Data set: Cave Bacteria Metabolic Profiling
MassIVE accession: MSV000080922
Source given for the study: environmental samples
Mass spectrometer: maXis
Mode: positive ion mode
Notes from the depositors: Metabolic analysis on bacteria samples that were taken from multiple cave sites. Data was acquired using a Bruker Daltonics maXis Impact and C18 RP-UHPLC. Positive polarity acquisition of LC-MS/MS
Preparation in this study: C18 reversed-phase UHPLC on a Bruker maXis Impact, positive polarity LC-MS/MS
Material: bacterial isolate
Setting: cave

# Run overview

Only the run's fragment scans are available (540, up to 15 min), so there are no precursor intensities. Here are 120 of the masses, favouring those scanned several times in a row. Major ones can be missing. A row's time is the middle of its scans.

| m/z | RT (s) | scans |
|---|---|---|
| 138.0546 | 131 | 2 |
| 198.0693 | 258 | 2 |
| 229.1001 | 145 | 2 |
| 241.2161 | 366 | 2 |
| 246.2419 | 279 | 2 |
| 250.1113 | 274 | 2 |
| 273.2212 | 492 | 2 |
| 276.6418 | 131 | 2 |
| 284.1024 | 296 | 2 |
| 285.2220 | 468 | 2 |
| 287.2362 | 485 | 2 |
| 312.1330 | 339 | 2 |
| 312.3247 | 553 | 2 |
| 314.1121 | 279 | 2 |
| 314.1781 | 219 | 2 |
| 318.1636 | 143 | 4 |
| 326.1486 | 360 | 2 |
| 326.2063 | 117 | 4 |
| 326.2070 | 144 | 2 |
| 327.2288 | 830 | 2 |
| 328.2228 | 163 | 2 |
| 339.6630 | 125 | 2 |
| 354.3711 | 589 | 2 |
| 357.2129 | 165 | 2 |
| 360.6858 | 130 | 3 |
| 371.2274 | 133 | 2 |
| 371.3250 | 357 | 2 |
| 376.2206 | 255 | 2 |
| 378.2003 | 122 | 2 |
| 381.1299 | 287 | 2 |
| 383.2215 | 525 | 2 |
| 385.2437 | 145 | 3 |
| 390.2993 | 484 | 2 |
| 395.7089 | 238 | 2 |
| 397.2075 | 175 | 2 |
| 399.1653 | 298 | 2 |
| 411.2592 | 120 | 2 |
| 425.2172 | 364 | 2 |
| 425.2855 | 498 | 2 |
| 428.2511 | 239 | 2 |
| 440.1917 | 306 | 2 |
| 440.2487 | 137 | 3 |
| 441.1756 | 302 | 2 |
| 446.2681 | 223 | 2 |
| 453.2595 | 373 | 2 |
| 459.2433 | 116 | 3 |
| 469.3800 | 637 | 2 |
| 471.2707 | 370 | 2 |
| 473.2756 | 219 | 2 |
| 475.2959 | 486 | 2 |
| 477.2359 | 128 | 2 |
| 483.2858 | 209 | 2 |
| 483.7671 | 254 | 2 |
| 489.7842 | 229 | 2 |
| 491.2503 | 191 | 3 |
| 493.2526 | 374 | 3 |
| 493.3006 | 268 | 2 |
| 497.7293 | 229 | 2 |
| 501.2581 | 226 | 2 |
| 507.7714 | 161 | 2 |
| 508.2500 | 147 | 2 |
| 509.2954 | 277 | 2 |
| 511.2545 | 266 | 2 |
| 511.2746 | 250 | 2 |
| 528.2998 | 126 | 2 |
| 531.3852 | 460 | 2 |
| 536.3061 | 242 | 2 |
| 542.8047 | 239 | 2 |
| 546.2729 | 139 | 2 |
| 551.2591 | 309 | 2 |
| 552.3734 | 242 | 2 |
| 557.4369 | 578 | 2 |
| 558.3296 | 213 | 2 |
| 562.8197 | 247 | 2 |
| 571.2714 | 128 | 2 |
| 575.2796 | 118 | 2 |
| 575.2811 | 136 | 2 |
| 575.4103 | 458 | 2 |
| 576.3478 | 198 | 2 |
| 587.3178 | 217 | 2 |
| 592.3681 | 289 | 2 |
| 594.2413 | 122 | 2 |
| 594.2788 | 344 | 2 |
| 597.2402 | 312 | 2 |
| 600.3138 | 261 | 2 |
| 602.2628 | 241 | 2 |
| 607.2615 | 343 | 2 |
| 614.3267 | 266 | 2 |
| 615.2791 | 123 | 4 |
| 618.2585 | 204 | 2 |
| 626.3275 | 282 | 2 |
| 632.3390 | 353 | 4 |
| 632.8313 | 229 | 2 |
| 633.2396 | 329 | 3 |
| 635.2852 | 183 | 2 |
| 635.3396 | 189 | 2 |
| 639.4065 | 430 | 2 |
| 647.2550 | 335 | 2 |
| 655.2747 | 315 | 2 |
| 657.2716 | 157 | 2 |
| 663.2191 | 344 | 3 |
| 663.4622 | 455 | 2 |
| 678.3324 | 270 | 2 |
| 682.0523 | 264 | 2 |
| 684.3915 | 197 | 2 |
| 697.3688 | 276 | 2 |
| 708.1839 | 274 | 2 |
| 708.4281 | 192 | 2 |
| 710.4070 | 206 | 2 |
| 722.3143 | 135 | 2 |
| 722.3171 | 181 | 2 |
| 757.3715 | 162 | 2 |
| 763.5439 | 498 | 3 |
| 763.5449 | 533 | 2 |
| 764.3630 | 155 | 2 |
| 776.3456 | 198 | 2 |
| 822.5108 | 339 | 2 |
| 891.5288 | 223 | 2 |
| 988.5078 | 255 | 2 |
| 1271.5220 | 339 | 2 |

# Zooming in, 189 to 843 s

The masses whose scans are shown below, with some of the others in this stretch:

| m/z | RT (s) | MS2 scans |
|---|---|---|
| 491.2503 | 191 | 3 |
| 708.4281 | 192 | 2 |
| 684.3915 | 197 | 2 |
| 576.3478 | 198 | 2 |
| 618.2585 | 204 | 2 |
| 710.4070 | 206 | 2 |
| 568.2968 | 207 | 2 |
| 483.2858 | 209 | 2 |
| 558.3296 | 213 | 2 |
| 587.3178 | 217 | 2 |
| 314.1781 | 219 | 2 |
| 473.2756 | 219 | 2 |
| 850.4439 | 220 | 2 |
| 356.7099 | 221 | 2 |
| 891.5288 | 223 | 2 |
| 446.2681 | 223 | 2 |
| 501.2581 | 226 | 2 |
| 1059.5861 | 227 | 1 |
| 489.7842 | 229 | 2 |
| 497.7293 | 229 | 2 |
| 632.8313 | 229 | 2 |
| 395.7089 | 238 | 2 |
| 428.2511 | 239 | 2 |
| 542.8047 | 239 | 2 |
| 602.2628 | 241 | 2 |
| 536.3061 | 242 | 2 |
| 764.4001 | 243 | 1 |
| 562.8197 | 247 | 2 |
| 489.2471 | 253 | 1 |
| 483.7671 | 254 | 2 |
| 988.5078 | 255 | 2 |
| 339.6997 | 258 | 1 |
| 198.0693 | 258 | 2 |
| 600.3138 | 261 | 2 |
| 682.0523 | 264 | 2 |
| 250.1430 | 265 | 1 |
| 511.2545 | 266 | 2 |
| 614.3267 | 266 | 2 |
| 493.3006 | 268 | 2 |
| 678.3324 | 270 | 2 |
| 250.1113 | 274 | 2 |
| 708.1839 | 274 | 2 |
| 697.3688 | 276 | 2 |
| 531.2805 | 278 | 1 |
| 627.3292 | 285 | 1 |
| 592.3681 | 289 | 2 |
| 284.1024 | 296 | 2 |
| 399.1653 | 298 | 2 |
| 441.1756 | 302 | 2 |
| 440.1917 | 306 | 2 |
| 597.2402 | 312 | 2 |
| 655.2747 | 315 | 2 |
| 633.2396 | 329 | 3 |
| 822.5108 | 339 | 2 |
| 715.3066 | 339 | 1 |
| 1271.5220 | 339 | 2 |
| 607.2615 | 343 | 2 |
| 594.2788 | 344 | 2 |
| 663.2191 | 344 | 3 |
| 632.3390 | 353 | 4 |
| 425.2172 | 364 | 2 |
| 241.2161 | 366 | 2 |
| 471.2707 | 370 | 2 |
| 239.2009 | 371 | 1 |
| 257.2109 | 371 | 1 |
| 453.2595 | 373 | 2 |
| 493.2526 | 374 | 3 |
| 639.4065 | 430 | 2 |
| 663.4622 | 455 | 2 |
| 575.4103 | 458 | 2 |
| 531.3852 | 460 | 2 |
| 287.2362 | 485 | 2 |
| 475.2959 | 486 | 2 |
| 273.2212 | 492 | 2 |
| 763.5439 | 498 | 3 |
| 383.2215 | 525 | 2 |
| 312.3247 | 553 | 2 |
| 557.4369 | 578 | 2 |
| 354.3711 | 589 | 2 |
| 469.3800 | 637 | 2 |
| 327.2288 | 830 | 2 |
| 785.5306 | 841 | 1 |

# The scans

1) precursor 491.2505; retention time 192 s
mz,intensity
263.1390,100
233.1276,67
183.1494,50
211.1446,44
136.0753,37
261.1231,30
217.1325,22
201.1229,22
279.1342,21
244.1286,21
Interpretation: Likely formula C24H34N4O7 ([M+H]+, ion C24H35N4O7+). A better scan would help confirm this.
Possible structures for C24H34N4O7 [M+H]+ (probability):
- CC(C)C(NC(=O)C(N)CCC(=O)O)C(=O)N1CCCC1C(=O)NC(Cc1ccccc1)C(=O)O (in silico): 8%
- CCC(C)C(NC(=O)C(N)CC(=O)O)C(=O)N1CCCC1C(=O)NC(Cc1ccccc1)C(=O)O: 7%
- not listed: 85%

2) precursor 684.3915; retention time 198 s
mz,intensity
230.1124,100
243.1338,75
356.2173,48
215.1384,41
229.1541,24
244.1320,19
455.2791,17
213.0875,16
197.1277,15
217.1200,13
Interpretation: Likely formula C31H53N7O10 ([M+H]+, ion C31H54N7O10+). Likely class: Carboxylic acids and derivatives. A better scan would help confirm this.

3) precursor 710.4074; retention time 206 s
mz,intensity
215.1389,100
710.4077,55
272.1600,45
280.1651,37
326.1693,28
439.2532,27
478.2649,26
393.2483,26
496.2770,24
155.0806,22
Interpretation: Assigned ions: 280.1651 C14H22N3O3+, 215.1389 C10H19N2O3+, 155.0806 C7H11N2O2+. [M+H]+ of C33H55N7O10; a weak lead is CC(C)CC(NC(=O)C(NC(=O)C1CCCN1C(=O)C(N)CCC(=O)O)C(C)C)C(=O)NCC(=O)N1CCCC1C(=O)NC(C(=O)O)C(C)C or something close to it. Likely class: Polypeptides.

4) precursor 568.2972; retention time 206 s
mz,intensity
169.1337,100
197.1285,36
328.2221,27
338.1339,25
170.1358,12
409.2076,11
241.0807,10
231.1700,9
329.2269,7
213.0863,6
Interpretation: Fragment formulas: 409.2076 C19H29N4O6+, 231.1700 C11H23N2O3+, 213.0863 C9H13N2O4+, 197.1285 C10H17N2O2+, 169.1337 C9H17N2O+. Likely formula C26H41N5O9 ([M+H]+, ion C26H42N5O9+).

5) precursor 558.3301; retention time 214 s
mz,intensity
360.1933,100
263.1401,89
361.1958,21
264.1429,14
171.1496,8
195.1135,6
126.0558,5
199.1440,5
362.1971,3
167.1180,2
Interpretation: Likely CC(C)C(N)C(=O)NC(C(=O)N1CCCC1C(=O)N1CCCC1C(=O)NC(Cc1ccccc1)C(=O)O)C(C)C or a close isomer (C29H43N5O6, [M+H]+).

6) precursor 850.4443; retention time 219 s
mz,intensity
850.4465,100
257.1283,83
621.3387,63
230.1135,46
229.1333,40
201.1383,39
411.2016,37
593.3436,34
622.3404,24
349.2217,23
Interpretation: Ion formula probably C42H60N9O10+.

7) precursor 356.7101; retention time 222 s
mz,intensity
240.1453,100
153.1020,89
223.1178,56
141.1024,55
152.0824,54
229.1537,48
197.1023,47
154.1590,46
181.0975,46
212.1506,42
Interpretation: Small ions: 154.1590 C10H20N+. No confident formula. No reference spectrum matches.

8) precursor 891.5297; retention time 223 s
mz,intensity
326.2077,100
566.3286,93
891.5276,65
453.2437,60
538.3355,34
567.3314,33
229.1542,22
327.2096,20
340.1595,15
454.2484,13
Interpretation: [M+H]+ of C42H70N10O11; a weak lead is CCC(C)C(NC(=O)C(CC(N)=O)NC(=O)C(CCC(N)=O)NC(=O)C1CCCN1C(=O)C(N)CC(C)C)C(=O)N1CCCC1C(=O)N1CCCC1C(=O)NC(CC(C)C)C(=O)O or something close to it.
Possible structures for C42H70N10O11 [M+H]+ (probability):
- CCC(C)C(NC(=O)C(CC(N)=O)NC(=O)C(CCC(N)=O)NC(=O)C1CCCN1C(=O)C(N)CC(C)C)C(=O)N1CCCC1C(=O)N1CCCC1C(=O)NC(CC(C)C)C(=O)O: 13%
- not listed: 87%

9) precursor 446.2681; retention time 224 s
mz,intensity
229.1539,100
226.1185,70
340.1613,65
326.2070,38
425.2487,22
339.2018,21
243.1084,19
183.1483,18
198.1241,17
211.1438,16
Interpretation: No confident formula. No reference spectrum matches.

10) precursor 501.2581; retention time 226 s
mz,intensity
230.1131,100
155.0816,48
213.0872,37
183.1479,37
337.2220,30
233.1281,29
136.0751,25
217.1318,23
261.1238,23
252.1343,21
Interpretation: No confident formula. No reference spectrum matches.

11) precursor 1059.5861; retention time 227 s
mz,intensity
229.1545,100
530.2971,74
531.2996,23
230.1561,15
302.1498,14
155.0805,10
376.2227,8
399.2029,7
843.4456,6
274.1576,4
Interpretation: The ion is C54H79N10O12+.

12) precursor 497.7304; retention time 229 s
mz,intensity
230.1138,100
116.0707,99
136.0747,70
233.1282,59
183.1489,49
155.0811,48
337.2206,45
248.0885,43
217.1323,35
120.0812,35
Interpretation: Small ions: 116.0707 C5H10NO2+. No confident formula. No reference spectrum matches.

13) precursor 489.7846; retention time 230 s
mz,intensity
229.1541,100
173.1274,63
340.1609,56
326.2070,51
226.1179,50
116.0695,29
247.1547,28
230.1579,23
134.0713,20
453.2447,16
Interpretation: Small ions: 116.0695 C5H10NO2+. No confident formula. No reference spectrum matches.

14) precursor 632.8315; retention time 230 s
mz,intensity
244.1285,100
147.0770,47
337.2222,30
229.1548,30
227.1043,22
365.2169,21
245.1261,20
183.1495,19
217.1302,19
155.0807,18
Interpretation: No confident formula. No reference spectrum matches.

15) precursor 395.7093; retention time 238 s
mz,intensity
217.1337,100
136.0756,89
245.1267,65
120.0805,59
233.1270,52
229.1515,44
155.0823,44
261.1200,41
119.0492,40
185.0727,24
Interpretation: No confident formula. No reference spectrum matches.

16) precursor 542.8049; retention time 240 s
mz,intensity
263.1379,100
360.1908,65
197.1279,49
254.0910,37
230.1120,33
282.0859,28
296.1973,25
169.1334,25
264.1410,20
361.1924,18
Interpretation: No confident formula. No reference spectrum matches.

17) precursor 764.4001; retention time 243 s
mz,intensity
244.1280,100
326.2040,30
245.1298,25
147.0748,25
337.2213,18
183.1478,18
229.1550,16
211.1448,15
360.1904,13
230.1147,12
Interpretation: Small ions: 147.0748 C5H11N2O3+. No confident formula. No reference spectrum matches.

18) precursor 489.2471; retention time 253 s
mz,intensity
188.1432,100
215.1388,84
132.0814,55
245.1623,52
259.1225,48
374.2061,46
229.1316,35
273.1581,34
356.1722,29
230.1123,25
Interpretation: Small ions: 132.0814 C9H10N+. No confident formula. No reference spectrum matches.

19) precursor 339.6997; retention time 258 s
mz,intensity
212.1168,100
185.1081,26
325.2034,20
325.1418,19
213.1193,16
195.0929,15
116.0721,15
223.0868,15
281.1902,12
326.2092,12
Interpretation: Small ions: 116.0721 C5H10NO2+. No confident formula. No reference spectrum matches.

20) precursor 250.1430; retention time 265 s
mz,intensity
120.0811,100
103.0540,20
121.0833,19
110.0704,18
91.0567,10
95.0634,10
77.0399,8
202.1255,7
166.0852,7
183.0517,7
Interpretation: The ion is C14H20NO3+.

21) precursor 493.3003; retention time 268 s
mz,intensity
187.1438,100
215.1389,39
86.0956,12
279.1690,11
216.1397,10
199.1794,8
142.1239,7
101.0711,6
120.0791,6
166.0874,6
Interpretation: Likely formula C25H40N4O6 ([M+H]+, ion C25H41N4O6+).
Possible structures for C25H40N4O6 [M+H]+ (probability):
- CC(C)CC(NC(=O)C(CC(C)C)NC(=O)C(N)C(C)O)C(=O)NC(Cc1ccccc1)C(=O)O (in silico): 6%
- CCC(C)C(NC(=O)C(N)C(C)O)C(=O)NC(CC(C)C)C(=O)NC(Cc1ccccc1)C(=O)O (in silico): 4%
- not listed: 90%

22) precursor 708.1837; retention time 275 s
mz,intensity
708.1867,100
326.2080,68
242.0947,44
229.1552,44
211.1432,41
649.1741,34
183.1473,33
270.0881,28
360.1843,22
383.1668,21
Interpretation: No confident formula. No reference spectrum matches.

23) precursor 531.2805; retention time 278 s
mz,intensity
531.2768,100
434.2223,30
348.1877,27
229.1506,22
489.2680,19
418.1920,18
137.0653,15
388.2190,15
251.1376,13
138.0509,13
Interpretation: Neutral losses: C2H2O to 489.2680. Likely formula C25H40N4O7 ([M+Na]+, ion C25H40N4NaO7+). A better scan would help confirm this.

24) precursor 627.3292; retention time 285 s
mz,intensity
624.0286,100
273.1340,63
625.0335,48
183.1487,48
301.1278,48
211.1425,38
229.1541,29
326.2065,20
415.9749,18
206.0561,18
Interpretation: Likely formula C31H43N7O7 ([M+H]+, ion C31H44N7O7+). The selected precursor is its M+1 isotope peak.

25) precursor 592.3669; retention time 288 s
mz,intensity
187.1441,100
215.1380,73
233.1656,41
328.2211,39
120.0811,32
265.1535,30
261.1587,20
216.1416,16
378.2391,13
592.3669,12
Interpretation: Likely formula C30H49N5O7 ([M+H]+, ion C30H50N5O7+).

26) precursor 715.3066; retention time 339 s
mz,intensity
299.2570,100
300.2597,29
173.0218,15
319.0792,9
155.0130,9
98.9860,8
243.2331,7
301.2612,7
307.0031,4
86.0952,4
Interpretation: No confident formula. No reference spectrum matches.

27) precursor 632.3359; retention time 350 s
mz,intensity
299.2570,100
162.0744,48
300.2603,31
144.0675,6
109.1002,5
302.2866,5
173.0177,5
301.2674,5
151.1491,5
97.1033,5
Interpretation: Fragments: 299.2570 C18H35O3+, 162.0744 C6H12NO4+, 144.0675 C6H10NO3+, 109.1002 C8H13+. Likely formula C27H54NO13P ([M+H]+, ion C27H55NO13P+).

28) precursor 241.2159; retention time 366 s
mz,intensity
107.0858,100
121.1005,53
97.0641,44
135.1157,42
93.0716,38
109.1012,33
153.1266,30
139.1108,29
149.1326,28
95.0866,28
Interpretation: The ion is C15H29O2+.

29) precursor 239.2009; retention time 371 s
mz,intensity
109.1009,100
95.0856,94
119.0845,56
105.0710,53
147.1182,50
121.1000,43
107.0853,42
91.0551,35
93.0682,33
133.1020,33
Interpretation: The ion is C15H27O2+.
Possible structures for C15H26O2 [M+H]+ (probability):
- 1beta,6alpha-dihydroxy-4(14)-eudesmene, C=C1CCC(O)C2(C)CCC(C(C)C)C(O)C12: 17%
- not listed: 83%

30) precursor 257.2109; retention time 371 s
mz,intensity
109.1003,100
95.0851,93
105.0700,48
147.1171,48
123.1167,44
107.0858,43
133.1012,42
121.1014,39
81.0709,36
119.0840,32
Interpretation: The ion is C15H29O3+.

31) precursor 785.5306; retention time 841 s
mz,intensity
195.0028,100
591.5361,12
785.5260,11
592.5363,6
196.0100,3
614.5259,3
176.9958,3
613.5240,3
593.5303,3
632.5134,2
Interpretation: Ion formula probably C41H79NaO10P+.

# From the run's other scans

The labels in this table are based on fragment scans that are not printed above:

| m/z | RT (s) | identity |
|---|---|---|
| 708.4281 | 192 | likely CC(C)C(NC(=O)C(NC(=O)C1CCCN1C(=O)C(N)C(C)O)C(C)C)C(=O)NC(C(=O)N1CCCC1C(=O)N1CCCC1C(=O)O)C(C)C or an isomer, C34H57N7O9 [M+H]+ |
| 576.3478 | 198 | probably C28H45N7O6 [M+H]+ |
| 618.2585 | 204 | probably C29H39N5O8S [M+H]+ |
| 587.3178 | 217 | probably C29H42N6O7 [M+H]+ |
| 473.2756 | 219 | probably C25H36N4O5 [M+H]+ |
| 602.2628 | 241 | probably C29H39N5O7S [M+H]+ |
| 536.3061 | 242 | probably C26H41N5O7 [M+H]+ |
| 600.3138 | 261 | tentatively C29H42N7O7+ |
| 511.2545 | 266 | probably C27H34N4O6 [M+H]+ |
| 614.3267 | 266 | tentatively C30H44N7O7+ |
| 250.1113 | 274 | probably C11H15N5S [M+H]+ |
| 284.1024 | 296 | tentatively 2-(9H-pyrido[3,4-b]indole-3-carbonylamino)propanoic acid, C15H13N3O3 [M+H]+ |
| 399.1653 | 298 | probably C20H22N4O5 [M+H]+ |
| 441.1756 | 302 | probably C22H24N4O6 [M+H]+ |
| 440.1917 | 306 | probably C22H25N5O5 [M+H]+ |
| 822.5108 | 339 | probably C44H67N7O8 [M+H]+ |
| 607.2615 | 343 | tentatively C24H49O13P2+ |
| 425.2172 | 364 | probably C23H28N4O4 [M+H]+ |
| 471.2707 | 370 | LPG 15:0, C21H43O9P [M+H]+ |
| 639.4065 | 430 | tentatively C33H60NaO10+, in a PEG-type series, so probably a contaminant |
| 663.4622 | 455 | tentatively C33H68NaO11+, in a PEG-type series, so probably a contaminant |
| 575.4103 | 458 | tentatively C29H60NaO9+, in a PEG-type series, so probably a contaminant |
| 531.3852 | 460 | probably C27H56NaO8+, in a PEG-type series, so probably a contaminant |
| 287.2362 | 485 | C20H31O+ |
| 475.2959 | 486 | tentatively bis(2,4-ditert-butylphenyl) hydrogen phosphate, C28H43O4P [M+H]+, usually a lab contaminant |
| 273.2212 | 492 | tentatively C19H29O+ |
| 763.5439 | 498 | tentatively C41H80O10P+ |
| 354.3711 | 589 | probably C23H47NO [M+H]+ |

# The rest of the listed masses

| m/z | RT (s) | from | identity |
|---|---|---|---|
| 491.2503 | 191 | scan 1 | probably C24H34N4O7 [M+H]+ |
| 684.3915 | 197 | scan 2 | probably C31H53N7O10 [M+H]+ |
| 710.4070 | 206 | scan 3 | tentatively CC(C)CC(NC(=O)C(NC(=O)C1CCCN1C(=O)C(N)CCC(=O)O)C(C)C)C(=O)NCC(=O)N1CCCC1C(=O)NC(C(=O)O)C(C)C or an isomer, C33H55N7O10 [M+H]+ |
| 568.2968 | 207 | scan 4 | probably C26H41N5O9 [M+H]+ |
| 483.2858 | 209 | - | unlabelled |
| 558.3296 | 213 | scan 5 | likely CC(C)C(N)C(=O)NC(C(=O)N1CCCC1C(=O)N1CCCC1C(=O)NC(Cc1ccccc1)C(=O)O)C(C)C or an isomer, C29H43N5O6 [M+H]+ |
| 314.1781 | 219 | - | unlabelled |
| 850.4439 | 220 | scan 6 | tentatively C42H60N9O10+ |
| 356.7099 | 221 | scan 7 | unlabelled |
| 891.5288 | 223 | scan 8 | tentatively CCC(C)C(NC(=O)C(CC(N)=O)NC(=O)C(CCC(N)=O)NC(=O)C1CCCN1C(=O)C(N)CC(C)C)C(=O)N1CCCC1C(=O)N1CCCC1C(=O)NC(CC(C)C)C(=O)O or an isomer, C42H70N10O11 [M+H]+ |
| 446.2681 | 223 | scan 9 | unlabelled |
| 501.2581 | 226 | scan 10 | unlabelled |
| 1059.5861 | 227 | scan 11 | C54H79N10O12+ |
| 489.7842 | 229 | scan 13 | unlabelled |
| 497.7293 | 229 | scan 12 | unlabelled |
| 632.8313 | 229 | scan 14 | unlabelled |
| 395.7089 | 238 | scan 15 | unlabelled |
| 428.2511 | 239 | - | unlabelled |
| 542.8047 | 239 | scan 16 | unlabelled |
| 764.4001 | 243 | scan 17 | unlabelled |
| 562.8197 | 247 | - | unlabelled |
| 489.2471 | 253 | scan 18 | unlabelled |
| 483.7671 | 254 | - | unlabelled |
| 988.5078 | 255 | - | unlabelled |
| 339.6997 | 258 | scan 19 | unlabelled |
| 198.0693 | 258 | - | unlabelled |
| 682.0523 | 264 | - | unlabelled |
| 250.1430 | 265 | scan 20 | C14H20NO3+ |
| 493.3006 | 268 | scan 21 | probably C25H40N4O6 [M+H]+ |
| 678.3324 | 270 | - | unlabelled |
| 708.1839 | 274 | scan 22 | unlabelled |
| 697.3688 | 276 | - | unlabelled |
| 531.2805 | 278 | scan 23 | probably C25H40N4O7 [M+Na]+ |
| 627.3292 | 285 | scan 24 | perhaps an isotope peak of C31H44N7O7+ |
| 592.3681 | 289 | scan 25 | probably C30H49N5O7 [M+H]+ |
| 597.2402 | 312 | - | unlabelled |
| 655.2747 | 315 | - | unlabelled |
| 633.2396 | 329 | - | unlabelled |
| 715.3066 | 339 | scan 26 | unlabelled |
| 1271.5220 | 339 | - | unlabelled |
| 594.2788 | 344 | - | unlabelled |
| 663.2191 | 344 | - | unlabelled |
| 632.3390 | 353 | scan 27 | probably C27H54NO13P [M+H]+ |
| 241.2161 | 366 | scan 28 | C15H29O2+ |
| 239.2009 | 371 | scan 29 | C15H27O2+ |
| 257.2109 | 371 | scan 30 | C15H29O3+ |
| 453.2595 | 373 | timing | probably [M+H-H2O]+ of the molecule that gives 471.2707 (LPG 15:0) |
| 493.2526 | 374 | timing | probably [M+Na]+ of the molecule that gives 471.2707 (LPG 15:0) |
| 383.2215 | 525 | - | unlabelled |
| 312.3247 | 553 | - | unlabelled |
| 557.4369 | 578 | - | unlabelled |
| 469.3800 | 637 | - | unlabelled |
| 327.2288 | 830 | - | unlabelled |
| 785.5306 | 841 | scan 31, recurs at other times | tentatively C41H79NaO10P+ (perhaps background, or a peak's tail) |

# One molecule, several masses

- At 370 s, 3 masses probably come from one molecule, LPG 15:0 (C21H43O9P): 471.2707 [M+H]+, 493.2526 [M+Na]+ and 453.2595 [M+H-H2O]+.